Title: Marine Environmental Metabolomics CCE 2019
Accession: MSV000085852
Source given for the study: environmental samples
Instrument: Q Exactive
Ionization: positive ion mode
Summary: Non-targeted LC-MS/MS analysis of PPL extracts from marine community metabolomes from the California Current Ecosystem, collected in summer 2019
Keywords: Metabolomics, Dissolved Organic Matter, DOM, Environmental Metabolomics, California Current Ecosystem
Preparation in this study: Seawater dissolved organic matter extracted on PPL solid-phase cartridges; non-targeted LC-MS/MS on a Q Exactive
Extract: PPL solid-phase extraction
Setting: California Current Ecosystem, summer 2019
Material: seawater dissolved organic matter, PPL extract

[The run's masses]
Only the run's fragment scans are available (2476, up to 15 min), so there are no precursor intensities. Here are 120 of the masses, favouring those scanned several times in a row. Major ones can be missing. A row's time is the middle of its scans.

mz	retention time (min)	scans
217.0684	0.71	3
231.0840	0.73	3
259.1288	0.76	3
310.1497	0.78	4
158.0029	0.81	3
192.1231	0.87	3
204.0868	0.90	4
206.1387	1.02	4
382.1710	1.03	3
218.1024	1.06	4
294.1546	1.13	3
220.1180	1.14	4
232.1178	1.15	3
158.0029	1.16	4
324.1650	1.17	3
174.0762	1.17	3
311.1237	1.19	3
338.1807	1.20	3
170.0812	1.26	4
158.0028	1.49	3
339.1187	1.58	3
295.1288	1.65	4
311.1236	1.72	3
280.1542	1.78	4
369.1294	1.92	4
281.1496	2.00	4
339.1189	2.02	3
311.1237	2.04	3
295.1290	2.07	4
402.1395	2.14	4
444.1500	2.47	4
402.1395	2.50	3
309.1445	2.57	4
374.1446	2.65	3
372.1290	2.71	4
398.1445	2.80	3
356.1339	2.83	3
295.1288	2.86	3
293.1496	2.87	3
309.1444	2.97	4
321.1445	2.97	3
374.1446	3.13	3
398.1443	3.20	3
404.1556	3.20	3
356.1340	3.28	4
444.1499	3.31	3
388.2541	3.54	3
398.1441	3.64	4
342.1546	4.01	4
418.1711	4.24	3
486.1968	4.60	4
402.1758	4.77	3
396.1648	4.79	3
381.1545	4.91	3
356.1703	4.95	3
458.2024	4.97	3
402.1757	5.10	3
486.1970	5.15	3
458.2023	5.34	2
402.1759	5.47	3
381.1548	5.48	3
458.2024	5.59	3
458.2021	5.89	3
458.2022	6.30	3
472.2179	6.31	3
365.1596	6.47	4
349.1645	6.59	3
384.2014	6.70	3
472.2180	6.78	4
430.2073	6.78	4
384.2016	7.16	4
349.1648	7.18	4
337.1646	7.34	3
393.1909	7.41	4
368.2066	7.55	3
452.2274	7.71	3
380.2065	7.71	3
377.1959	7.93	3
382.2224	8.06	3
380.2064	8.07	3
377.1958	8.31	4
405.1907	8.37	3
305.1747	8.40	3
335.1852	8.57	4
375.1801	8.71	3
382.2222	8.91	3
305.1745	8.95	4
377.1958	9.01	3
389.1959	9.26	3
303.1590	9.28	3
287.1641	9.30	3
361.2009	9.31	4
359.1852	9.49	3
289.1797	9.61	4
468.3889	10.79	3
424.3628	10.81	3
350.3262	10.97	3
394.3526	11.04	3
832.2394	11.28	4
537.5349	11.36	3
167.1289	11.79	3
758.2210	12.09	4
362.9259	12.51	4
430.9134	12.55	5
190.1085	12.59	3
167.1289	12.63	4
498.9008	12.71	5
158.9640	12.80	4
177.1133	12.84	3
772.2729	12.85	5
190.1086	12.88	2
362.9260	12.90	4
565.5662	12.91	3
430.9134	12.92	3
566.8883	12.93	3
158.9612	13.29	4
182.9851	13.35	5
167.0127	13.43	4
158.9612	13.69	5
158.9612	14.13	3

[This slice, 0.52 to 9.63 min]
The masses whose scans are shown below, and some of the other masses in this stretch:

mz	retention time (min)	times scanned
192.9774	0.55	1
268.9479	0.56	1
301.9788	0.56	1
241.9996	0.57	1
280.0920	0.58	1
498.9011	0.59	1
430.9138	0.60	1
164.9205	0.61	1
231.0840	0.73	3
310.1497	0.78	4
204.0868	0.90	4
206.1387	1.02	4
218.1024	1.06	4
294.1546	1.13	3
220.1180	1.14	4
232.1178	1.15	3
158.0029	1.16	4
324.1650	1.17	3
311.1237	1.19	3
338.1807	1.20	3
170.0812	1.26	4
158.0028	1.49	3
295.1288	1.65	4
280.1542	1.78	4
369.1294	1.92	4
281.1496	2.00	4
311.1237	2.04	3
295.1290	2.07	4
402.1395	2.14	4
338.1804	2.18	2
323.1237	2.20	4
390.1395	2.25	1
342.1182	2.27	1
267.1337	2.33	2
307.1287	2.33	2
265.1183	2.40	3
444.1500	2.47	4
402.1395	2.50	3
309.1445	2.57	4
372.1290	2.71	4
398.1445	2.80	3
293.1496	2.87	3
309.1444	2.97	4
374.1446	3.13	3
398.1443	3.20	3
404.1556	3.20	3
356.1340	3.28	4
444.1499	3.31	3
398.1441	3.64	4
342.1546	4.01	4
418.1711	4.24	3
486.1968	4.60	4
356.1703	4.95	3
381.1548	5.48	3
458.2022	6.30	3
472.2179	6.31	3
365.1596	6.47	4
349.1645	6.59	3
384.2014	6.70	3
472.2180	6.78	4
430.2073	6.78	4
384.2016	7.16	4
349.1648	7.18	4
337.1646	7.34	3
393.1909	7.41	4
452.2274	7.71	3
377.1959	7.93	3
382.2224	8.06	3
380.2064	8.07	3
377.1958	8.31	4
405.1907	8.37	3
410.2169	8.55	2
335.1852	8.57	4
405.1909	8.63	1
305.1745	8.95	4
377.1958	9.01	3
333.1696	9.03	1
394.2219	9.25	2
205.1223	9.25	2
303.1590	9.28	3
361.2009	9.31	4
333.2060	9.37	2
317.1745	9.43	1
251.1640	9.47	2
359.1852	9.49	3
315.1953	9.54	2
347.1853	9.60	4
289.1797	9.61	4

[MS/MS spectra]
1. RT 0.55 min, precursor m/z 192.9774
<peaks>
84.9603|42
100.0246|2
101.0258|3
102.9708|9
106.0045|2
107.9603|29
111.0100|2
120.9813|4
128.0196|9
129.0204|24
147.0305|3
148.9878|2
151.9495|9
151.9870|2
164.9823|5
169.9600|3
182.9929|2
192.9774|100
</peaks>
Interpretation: Likely calcium adduct ion: CaC3H4N3O3Na+.

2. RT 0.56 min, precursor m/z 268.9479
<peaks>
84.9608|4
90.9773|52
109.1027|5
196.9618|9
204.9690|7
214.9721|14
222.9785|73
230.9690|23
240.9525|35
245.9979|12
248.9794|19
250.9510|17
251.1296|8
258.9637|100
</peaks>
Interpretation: Likely inorganic or metal-containing ion.

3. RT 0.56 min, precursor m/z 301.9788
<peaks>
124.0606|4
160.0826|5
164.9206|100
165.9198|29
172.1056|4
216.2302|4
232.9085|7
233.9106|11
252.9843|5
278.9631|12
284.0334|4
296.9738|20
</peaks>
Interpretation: Likely inorganic or metal-containing ion.

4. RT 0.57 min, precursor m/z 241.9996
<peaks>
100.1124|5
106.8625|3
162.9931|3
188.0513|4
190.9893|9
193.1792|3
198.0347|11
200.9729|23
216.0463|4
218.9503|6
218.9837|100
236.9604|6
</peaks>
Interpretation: Likely inorganic or metal-containing ion.

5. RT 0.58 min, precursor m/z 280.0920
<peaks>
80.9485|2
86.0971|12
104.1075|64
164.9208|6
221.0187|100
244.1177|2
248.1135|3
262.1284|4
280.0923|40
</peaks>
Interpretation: Likely Glycero-3-phosphocholine, C[N+](C)(C)CCOP(=O)([O-])OCC(O)CO (C8H20NO6P, [M+Na]+). Likely class: Glycerophospholipids.
Fragment ions: 86.0971 C5H12N+; 104.1075 C5H14NO+ choline; 221.0187 C5H11NaO6P+ (*CCOP(=O)([O-])OCC(O)CO); 280.0923 precursor
Candidates for C8H20NO6P [M+Na]+, with the chance of each: 0.85 Glycero-3-phosphocholine, C[N+](C)(C)CCOP(=O)([O-])OCC(O)CO; 0.03 beta-glycerylphosphocholine, C[N+](C)(C)CCOP(=O)([O-])OC(CO)CO; 0.12 not listed

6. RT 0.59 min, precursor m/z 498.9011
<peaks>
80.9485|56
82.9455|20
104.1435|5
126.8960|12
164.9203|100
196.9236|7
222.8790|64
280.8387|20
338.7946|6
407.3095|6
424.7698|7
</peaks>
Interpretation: Likely salt cluster ion.

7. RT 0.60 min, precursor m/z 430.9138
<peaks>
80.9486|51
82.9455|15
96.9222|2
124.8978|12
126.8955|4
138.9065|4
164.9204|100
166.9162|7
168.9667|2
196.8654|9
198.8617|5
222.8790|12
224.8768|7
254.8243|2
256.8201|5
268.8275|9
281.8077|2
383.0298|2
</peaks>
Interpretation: Likely salt cluster ion.

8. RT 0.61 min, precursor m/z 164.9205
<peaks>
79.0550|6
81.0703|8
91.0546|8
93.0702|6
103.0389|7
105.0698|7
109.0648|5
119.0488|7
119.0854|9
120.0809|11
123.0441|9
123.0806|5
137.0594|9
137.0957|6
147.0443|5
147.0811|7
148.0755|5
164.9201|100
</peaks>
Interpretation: No confident formula. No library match.

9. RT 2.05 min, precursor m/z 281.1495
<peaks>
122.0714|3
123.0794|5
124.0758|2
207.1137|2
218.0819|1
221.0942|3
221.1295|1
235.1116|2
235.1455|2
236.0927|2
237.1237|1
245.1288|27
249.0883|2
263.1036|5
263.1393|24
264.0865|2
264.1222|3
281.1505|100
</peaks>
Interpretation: Composition C14H21N2O4+; not identified further.
Fragment ions: 124.0758 C7H10NO+; 207.1137 C11H15N2O2+ (loss of C3H6O2); 218.0819 C12H12NO3+; 221.1295 C12H17N2O2+ (loss of C2H4O2); 235.1455 C13H19N2O2+ (loss of CH2O2); 236.0927 C12H14NO4+ (loss of C2H7N); 237.1237 C12H17N2O3+ (loss of C2H4O); 245.1288 C14H17N2O2+ (loss of 2 H2O); 263.1393 C14H19N2O3+ (loss of H2O); 281.1505 precursor
Candidates for C14H20N2O4 [M+H]+, with the chance of each: 0.15 NCCCC(NC(Cc1ccccc1)C(=O)O)C(=O)O; 0.09 2,5-bis(propylamino)terephthalic acid, CCCNc1cc(C(=O)O)c(NCCC)cc1C(=O)O; 0.76 not listed

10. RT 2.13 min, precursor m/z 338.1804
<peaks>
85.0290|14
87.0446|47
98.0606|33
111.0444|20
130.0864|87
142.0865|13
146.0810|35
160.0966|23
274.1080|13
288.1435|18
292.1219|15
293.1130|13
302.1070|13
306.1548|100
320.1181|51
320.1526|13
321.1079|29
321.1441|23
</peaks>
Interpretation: C14H28NO8+; most likely C14H27NO8 as [M+H]+. No structure assigned.
Fragment ions: 85.0290 C4H5O2+; 87.0446 C4H7O2+; 98.0606 C5H8NO+; 111.0444 C6H7O2+; 130.0864 C6H12NO2+; 142.0865 C7H12NO2+; 146.0810 C6H12NO3+; 160.0966 C7H14NO3+; 306.1548 C13H24NO7+ (loss of CH4O)

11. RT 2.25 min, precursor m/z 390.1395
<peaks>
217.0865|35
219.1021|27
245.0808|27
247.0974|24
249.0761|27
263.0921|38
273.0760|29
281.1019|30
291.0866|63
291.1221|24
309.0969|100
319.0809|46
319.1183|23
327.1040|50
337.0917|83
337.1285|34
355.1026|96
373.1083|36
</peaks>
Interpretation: C16H24NO10+; most likely C16H20O10 as [M+NH4]+. No structure assigned.
Fragment ions: 217.0865 C13H13O3+; 219.1021 C13H15O3+; 245.0808 C14H13O4+; 247.0974 C14H15O4+; 249.0761 C13H13O5+; 263.0921 C14H15O5+; 273.0760 C15H13O5+; 281.1019 C14H17O6+; 291.0866 C15H15O6+; 309.0969 C15H17O7+; 337.0917 C16H17O8+ (loss of 2 H2O + NH3); 355.1026 C16H19O9+ (loss of H2O + NH3)

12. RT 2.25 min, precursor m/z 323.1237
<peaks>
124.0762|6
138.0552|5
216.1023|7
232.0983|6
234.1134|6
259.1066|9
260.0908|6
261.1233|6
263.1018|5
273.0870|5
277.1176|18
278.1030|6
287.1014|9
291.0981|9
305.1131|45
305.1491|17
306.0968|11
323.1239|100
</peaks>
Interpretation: Composition C15H19N2O6+; not identified further.
Fragment ions: 124.0762 C7H10NO+; 138.0552 C7H8NO2+; 216.1023 C13H14NO2+; 232.0983 C13H14NO3+ (loss of C2H5NO3); 234.1134 C13H16NO3+ (loss of C2H3NO3); 259.1066 C11H17NO6+•; 261.1233 C14H17N2O3+ (loss of CH2O3); 273.0870 C14H13N2O4+; 278.1030 C14H16NO5+ (loss of CH3NO); 291.0981 C14H15N2O5+ (loss of CH4O); 305.1131 C15H17N2O5+ (loss of H2O); 323.1239 precursor

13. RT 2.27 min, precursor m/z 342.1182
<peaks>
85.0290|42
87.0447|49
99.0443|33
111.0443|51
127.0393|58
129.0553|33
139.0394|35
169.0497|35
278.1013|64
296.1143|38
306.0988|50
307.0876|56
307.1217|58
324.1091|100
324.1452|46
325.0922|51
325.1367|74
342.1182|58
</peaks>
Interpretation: Composition C15H20NO8+; not identified further.
Fragment ions: 85.0290 C4H5O2+; 87.0447 C4H7O2+; 99.0443 C5H7O2+; 111.0443 C6H7O2+; 127.0393 C6H7O3+; 129.0553 C6H9O3+; 139.0394 C7H7O3+; 169.0497 C8H9O4+; 296.1143 C14H18NO6+ (loss of CH2O2); 306.0988 C15H16NO6+ (loss of 2 H2O); 324.1091 C15H18NO7+ (loss of H2O); 325.0922 C15H17O8+ (loss of NH3); 342.1182 precursor

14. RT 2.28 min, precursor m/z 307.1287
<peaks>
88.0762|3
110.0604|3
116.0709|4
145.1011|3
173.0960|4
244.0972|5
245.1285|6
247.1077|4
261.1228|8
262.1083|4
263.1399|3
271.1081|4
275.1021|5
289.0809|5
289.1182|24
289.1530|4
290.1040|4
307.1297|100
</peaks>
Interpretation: Composition C15H19N2O5+; not identified further.
Fragment ions: 88.0762 C4H10NO+; 110.0604 C6H8NO+; 116.0709 C5H10NO2+; 244.0972 C14H14NO3+ (loss of CH5NO2); 245.1285 C14H17N2O2+ (loss of CH2O3); 247.1077 C13H15N2O3+ (loss of C2H4O2); 262.1083 C14H16NO4+ (loss of CH3NO); 263.1399 C14H19N2O3+ (loss of CO2); 271.1081 C15H15N2O3+ (loss of 2 H2O); 289.1182 C15H17N2O4+ (loss of H2O); 290.1040 C15H16NO5+ (loss of NH3); 307.1297 precursor

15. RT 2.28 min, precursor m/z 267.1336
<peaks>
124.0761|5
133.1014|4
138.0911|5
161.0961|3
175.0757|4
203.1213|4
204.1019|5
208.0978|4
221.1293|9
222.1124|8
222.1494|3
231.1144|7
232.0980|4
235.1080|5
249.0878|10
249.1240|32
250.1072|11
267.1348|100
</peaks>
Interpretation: Composition C13H19N2O4+; not identified further.
Fragment ions: 124.0761 C7H10NO+; 133.1014 C10H13+; 138.0911 C8H12NO+; 161.0961 C11H13O+; 175.0757 C11H11O2+ (loss of C2H8N2O2); 204.1019 C12H14NO2+ (loss of CH5NO2); 208.0978 C11H14NO3+ (loss of C2H5NO); 221.1293 C12H17N2O2+ (loss of CH2O2); 222.1124 C12H16NO3+ (loss of CH3NO); 231.1144 C13H15N2O2+ (loss of 2 H2O); 232.0980 C13H14NO3+ (loss of H2O + NH3); 235.1080 C12H15N2O3+ (loss of CH4O); 249.1240 C13H17N2O3+ (loss of H2O); 250.1072 C13H16NO4+ (loss of NH3); 267.1348 precursor

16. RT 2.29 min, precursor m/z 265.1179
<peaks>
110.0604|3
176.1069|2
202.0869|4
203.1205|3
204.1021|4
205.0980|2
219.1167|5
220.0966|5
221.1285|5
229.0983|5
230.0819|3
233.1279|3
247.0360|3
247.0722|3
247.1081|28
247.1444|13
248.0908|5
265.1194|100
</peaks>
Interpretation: Composition C13H17N2O4+; not identified further.
Fragment ions: 110.0604 C6H8NO+; 176.1069 C11H14NO+ (loss of C2H3NO3); 202.0869 C12H12NO2+ (loss of CH5NO2); 204.1021 C12H14NO2+ (loss of CH3NO2); 205.0980 C11H13N2O2+ (loss of C2H4O2); 220.0966 C12H14NO3+ (loss of CH3NO); 221.1285 C12H17N2O2+ (loss of CO2); 229.0983 C13H13N2O2+ (loss of 2 H2O); 230.0819 C13H12NO3+ (loss of H2O + NH3); 247.1081 C13H15N2O3+ (loss of H2O); 265.1194 precursor

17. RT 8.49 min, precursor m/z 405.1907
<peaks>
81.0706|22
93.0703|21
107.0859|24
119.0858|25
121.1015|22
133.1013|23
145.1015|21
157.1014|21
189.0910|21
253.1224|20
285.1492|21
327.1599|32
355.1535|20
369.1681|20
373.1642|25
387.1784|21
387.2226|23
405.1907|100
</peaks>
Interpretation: C22H29O7+; most likely C22H28O7 as [M+H]+. No structure assigned.
Fragment ions: 81.0706 C6H9+; 93.0703 C7H9+; 107.0859 C8H11+; 119.0858 C9H11+; 121.1015 C9H13+; 133.1013 C10H13+; 189.0910 C12H13O2+; 253.1224 C17H17O2+; 285.1492 C18H21O3+; 327.1599 C20H23O4+ (loss of C2H6O3); 405.1907 precursor

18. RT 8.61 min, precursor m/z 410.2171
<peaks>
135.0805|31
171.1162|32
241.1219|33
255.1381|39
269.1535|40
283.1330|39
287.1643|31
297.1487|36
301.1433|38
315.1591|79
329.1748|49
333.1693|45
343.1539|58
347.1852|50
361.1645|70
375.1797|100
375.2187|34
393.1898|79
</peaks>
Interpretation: C21H32NO7+; most likely C21H28O7 as [M+NH4]+. No structure assigned.
Fragment ions: 135.0805 C9H11O+; 269.1535 C18H21O2+; 283.1330 C18H19O3+; 287.1643 C18H23O3+; 297.1487 C19H21O3+; 301.1433 C18H21O4+; 315.1591 C19H23O4+; 329.1748 C20H25O4+; 343.1539 C20H23O5+; 347.1852 C20H27O5+ (loss of CH5NO2); 361.1645 C20H25O6+

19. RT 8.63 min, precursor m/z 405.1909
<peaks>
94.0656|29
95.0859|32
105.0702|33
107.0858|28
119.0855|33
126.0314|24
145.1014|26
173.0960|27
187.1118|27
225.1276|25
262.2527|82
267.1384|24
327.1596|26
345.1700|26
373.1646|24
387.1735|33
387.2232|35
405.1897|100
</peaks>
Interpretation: C22H29O7+; most likely C22H28O7 as [M+H]+. No structure assigned. This scan alone may not settle the call.
Fragment ions: 95.0859 C7H11+; 105.0702 C8H9+; 107.0858 C8H11+; 119.0855 C9H11+; 126.0314 C6H6O3+•; 187.1118 C13H15O+; 225.1276 C16H17O+; 267.1384 C18H19O2+; 327.1596 C20H23O4+ (loss of C2H6O3); 345.1700 C20H25O5+ (loss of C2H4O2); 373.1646 C21H25O6+ (loss of CH4O); 405.1897 precursor

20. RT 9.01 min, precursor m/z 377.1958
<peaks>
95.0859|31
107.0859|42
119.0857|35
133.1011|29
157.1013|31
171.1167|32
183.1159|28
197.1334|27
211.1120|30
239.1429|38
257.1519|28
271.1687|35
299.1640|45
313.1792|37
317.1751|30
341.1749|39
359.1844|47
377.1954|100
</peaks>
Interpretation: C21H29O6+; most likely C21H28O6 as [M+H]+. No structure assigned. Likely class: Prenol lipids.
Fragment ions: 95.0859 C7H11+; 107.0859 C8H11+; 119.0857 C9H11+; 133.1011 C10H13+; 171.1167 C13H15+; 197.1334 C15H17+; 211.1120 C15H15O+; 239.1429 C17H19O+; 299.1640 C19H23O3+ (loss of C2H6O3); 317.1751 C19H25O4+ (loss of C2H4O2); 341.1749 C21H25O4+ (loss of 2 H2O); 377.1954 precursor

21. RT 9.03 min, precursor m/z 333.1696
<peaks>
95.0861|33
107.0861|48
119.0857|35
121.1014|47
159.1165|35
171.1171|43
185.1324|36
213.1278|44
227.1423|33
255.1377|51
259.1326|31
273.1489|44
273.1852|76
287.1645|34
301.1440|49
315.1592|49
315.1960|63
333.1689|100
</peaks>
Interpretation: Composition C19H25O5+; not identified further. This scan alone may not settle the call.
Fragment ions: 95.0861 C7H11+; 107.0861 C8H11+; 119.0857 C9H11+; 121.1014 C9H13+; 159.1165 C12H15+; 171.1171 C13H15+; 185.1324 C14H17+; 213.1278 C15H17O+; 259.1326 C16H19O3+ (loss of C3H6O2); 273.1489 C17H21O3+ (loss of C2H4O2); 287.1645 C18H23O3+ (loss of CH2O2); 301.1440 C18H21O4+ (loss of CH4O); 315.1592 C19H23O4+ (loss of H2O); 333.1689 precursor

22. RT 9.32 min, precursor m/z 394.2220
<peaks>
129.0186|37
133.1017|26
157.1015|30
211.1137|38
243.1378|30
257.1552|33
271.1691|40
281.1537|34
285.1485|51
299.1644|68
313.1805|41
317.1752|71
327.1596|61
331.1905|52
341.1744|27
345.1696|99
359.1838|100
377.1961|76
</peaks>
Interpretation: C21H32NO6+; most likely C21H28O6 as [M+NH4]+. No structure assigned.
Fragment ions: 129.0186 C5H5O4+; 133.1017 C10H13+; 243.1378 C16H19O2+; 257.1552 C17H21O2+; 271.1691 C18H23O2+; 281.1537 C19H21O2+; 285.1485 C18H21O3+; 299.1644 C19H23O3+; 313.1805 C20H25O3+; 317.1752 C19H25O4+ (loss of C2H7NO2); 327.1596 C20H23O4+; 331.1905 C20H27O4+ (loss of CH5NO2); 345.1696 C20H25O5+; 377.1961 C21H29O6+ (loss of NH3)

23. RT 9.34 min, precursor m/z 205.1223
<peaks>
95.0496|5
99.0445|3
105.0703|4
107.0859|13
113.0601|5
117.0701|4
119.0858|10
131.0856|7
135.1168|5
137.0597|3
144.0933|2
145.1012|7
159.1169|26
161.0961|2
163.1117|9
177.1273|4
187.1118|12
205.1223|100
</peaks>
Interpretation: Composition C13H17O2+; not identified further.
Fragment ions: 95.0496 C6H7O+; 99.0445 C5H7O2+; 105.0703 C8H9+; 107.0859 C8H11+ (loss of C5H6O2); 113.0601 C6H9O2+ (loss of C7H8); 117.0701 C9H9+ (loss of C4H8O2); 119.0858 C9H11+ (loss of C4H6O2); 131.0856 C10H11+ (loss of C3H6O2); 135.1168 C10H15+ (loss of C3H2O2); 137.0597 C8H9O2+ (loss of C5H8); 159.1169 C12H15+ (loss of CH2O2); 161.0961 C11H13O+ (loss of C2H4O); 163.1117 C11H15O+ (loss of C2H2O); 177.1273 C12H17O+ (loss of CO); 187.1118 C13H15O+ (loss of H2O); 205.1223 precursor

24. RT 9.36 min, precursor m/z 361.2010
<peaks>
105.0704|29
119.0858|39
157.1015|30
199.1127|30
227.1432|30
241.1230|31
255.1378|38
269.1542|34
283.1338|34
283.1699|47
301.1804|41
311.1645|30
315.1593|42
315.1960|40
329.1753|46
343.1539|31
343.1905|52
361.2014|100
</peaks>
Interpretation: Composition C21H29O5+; not identified further.
Fragment ions: 105.0704 C8H9+; 119.0858 C9H11+; 199.1127 C14H15O+; 227.1432 C16H19O+; 241.1230 C16H17O2+; 255.1378 C17H19O2+; 269.1542 C18H21O2+ (loss of C3H8O3); 283.1338 C18H19O3+; 283.1699 C19H23O2+ (loss of C2H6O3); 301.1804 C19H25O3+ (loss of C2H4O2); 311.1645 C20H23O3+; 315.1593 C19H23O4+ (loss of C2H6O); 315.1960 C20H27O3+ (loss of CH2O2); 329.1753 C20H25O4+ (loss of CH4O); 343.1905 C21H27O4+ (loss of H2O); 361.2014 precursor

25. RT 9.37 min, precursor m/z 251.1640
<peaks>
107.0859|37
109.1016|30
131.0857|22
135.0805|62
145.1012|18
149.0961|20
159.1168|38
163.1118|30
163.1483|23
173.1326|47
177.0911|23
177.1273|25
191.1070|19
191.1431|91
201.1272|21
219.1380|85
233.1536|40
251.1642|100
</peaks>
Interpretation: C15H23O3+; most likely C15H22O3 as [M+H]+. No structure assigned.
Fragment ions: 107.0859 C8H11+; 109.1016 C8H13+; 131.0857 C10H11+; 135.0805 C9H11O+; 149.0961 C10H13O+; 159.1168 C12H15+ (loss of C3H8O3); 163.1118 C11H15O+ (loss of C4H8O2); 163.1483 C12H19+ (loss of C3H4O3); 173.1326 C13H17+ (loss of C2H6O3); 177.0911 C11H13O2+ (loss of C4H10O); 177.1273 C12H17O+ (loss of C3H6O2); 191.1070 C12H15O2+ (loss of C3H8O); 191.1431 C13H19O+ (loss of C2H4O2); 201.1272 C14H17O+; 219.1380 C14H19O2+ (loss of CH4O); 233.1536 C15H21O2+ (loss of H2O); 251.1642 precursor

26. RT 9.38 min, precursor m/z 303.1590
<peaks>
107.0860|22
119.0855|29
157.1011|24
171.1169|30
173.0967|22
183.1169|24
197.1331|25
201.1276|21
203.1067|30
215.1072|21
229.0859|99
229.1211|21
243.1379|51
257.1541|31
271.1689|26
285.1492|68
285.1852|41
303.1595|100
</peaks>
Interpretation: Composition C18H23O4+; not identified further.
Fragment ions: 107.0860 C8H11+; 119.0855 C9H11+; 171.1169 C13H15+; 183.1169 C14H15+; 197.1331 C15H17+; 201.1276 C14H17O+; 203.1067 C13H15O2+; 215.1072 C14H15O2+ (loss of C4H8O2); 229.0859 C14H13O3+ (loss of C4H10O); 243.1379 C16H19O2+ (loss of C2H4O2); 257.1541 C17H21O2+ (loss of CH2O2); 285.1492 C18H21O3+ (loss of H2O); 303.1595 precursor

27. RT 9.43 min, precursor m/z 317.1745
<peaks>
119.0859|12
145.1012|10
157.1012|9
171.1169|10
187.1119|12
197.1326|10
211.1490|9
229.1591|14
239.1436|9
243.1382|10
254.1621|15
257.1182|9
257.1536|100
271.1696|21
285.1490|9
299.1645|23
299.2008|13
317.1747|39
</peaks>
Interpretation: Composition C19H25O4+; not identified further.
Fragment ions: 119.0859 C9H11+; 171.1169 C13H15+; 187.1119 C13H15O+; 197.1326 C15H17+; 211.1490 C16H19+; 229.1591 C16H21O+ (loss of C3H4O3); 239.1436 C17H19O+ (loss of C2H6O3); 243.1382 C16H19O2+ (loss of C3H6O2); 257.1182 C16H17O3+ (loss of C3H8O); 257.1536 C17H21O2+ (loss of C2H4O2); 271.1696 C18H23O2+ (loss of CH2O2); 285.1490 C18H21O3+ (loss of CH4O); 299.1645 C19H23O3+ (loss of H2O); 317.1747 precursor

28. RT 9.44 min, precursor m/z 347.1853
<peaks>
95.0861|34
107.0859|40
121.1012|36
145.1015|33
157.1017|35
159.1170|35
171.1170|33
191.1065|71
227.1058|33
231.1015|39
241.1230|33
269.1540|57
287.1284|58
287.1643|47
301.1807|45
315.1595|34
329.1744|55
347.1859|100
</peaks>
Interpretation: Composition C20H27O5+; not identified further.
Fragment ions: 95.0861 C7H11+; 107.0859 C8H11+; 121.1012 C9H13+; 159.1170 C12H15+; 171.1170 C13H15+; 191.1065 C12H15O2+; 231.1015 C14H15O3+; 241.1230 C16H17O2+; 269.1540 C18H21O2+ (loss of C2H6O3); 287.1284 C17H19O4+ (loss of C3H8O); 287.1643 C18H23O3+ (loss of C2H4O2); 301.1807 C19H25O3+ (loss of CH2O2); 315.1595 C19H23O4+ (loss of CH4O); 329.1744 C20H25O4+ (loss of H2O); 347.1859 precursor

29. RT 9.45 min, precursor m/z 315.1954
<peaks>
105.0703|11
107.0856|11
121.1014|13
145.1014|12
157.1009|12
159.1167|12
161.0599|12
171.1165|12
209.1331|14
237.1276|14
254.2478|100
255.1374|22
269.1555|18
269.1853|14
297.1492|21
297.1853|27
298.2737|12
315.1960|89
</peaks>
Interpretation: Composition C20H27O3+; not identified further.
Fragment ions: 105.0703 C8H9+; 107.0856 C8H11+; 121.1014 C9H13+; 159.1167 C12H15+; 161.0599 C10H9O2+; 171.1165 C13H15+; 209.1331 C16H17+; 237.1276 C17H17O+; 297.1853 C20H25O2+ (loss of H2O); 315.1960 precursor

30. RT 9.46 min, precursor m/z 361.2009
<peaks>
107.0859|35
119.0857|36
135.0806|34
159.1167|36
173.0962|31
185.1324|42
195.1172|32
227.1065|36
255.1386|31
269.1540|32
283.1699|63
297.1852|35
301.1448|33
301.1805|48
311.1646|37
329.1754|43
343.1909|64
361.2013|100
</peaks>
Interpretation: Composition C21H29O5+; not identified further.
Fragment ions: 107.0859 C8H11+; 119.0857 C9H11+; 135.0806 C9H11O+; 159.1167 C12H15+; 185.1324 C14H17+; 195.1172 C15H15+; 227.1065 C15H15O2+; 255.1386 C17H19O2+; 269.1540 C18H21O2+ (loss of C3H8O3); 283.1699 C19H23O2+ (loss of C2H6O3); 297.1852 C20H25O2+ (loss of CH2O2 + H2O); 301.1448 C18H21O4+ (loss of C3H8O); 301.1805 C19H25O3+ (loss of C2H4O2); 311.1646 C20H23O3+; 329.1754 C20H25O4+ (loss of CH4O); 343.1909 C21H27O4+ (loss of H2O); 361.2013 precursor

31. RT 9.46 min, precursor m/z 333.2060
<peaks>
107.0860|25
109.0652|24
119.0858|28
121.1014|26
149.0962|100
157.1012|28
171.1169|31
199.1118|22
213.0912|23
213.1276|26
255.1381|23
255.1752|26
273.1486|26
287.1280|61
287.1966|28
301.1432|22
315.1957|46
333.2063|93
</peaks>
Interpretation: Composition C20H29O4+; not identified further.
Fragment ions: 107.0860 C8H11+; 109.0652 C7H9O+; 119.0858 C9H11+; 121.1014 C9H13+; 149.0962 C10H13O+; 171.1169 C13H15+; 199.1118 C14H15O+; 213.1276 C15H17O+; 255.1381 C17H19O2+; 255.1752 C18H23O+ (loss of C2H6O3); 273.1486 C17H21O3+ (loss of C3H8O); 315.1957 C20H27O3+ (loss of H2O); 333.2063 precursor

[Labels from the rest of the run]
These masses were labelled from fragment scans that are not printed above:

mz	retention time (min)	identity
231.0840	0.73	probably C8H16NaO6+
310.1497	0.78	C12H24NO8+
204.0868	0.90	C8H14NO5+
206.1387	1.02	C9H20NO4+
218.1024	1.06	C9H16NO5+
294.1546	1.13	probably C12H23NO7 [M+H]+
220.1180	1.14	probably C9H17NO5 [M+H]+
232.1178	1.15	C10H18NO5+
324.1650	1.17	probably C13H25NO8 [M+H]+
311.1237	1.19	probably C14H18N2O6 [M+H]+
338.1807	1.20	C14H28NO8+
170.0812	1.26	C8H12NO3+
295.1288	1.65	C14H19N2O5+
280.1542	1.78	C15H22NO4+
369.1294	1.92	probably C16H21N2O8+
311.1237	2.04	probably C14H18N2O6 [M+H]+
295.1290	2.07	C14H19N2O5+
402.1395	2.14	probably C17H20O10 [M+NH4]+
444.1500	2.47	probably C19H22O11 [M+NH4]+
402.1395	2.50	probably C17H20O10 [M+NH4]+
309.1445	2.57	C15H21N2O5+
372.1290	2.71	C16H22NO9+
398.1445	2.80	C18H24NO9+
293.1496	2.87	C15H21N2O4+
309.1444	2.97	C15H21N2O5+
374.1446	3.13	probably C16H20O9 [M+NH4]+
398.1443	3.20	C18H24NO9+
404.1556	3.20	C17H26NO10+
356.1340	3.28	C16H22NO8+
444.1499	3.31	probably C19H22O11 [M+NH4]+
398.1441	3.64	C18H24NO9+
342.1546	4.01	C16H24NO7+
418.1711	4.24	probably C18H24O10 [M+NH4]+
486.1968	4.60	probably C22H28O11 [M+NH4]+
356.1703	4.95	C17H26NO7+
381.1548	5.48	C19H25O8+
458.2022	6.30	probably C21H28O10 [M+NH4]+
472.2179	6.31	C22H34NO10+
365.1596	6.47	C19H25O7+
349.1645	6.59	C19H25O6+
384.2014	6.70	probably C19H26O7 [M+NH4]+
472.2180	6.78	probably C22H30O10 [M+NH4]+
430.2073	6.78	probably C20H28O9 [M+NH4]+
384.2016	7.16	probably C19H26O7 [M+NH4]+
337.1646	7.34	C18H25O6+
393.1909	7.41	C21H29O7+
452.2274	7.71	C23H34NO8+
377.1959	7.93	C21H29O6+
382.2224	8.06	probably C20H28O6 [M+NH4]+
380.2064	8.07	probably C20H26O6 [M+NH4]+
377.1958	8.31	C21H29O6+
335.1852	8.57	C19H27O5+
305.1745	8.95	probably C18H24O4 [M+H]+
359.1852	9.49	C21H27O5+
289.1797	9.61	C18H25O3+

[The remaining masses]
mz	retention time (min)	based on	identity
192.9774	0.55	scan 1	probably a calcium adduct ion
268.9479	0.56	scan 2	probably an inorganic or metal-containing ion
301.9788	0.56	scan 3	probably an inorganic or metal-containing ion
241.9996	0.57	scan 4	probably an inorganic or metal-containing ion
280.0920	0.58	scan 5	likely Glycero-3-phosphocholine, C8H20NO6P [M+Na]+
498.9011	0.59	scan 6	probably a salt cluster ion
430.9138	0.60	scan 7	probably a salt cluster ion
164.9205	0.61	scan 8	unknown
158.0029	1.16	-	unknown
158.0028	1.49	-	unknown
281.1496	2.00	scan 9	C14H21N2O4+
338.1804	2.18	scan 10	probably C14H27NO8 [M+H]+
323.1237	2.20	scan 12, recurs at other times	C15H19N2O6+ (perhaps background, or a peak's tail)
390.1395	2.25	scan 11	probably C16H20O10 [M+NH4]+
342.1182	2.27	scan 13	C15H20NO8+
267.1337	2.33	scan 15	C13H19N2O4+
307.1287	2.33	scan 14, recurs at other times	C15H19N2O5+ (perhaps background, or a peak's tail)
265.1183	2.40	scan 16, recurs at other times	C13H17N2O4+ (perhaps background, or a peak's tail)
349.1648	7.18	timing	probably [M+H-H2O]+ of the molecule that gives 384.2016 (C19H26O7)
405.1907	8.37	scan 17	probably C22H28O7 [M+H]+
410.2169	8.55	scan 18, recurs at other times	probably C21H28O7 [M+NH4]+ (perhaps background, or a peak's tail)
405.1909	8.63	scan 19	probably C22H28O7 [M+H]+
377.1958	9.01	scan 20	probably C21H28O6 [M+H]+
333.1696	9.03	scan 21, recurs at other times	probably C19H25O5+ (perhaps background, or a peak's tail)
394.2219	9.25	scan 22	probably C21H28O6 [M+NH4]+
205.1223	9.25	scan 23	C13H17O2+
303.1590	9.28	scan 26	C18H23O4+
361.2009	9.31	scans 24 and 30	C21H29O5+
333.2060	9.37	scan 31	C20H29O4+
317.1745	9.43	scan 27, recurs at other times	C19H25O4+ (perhaps background, or a peak's tail)
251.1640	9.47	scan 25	probably C15H22O3 [M+H]+
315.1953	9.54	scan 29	C20H27O3+
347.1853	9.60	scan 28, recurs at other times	C20H27O5+ (perhaps background, or a peak's tail)

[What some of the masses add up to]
- At 7.16 min, 2 masses probably come from one molecule, C19H26O7: 384.2016 [M+NH4]+ and 349.1648 [M+H-H2O]+.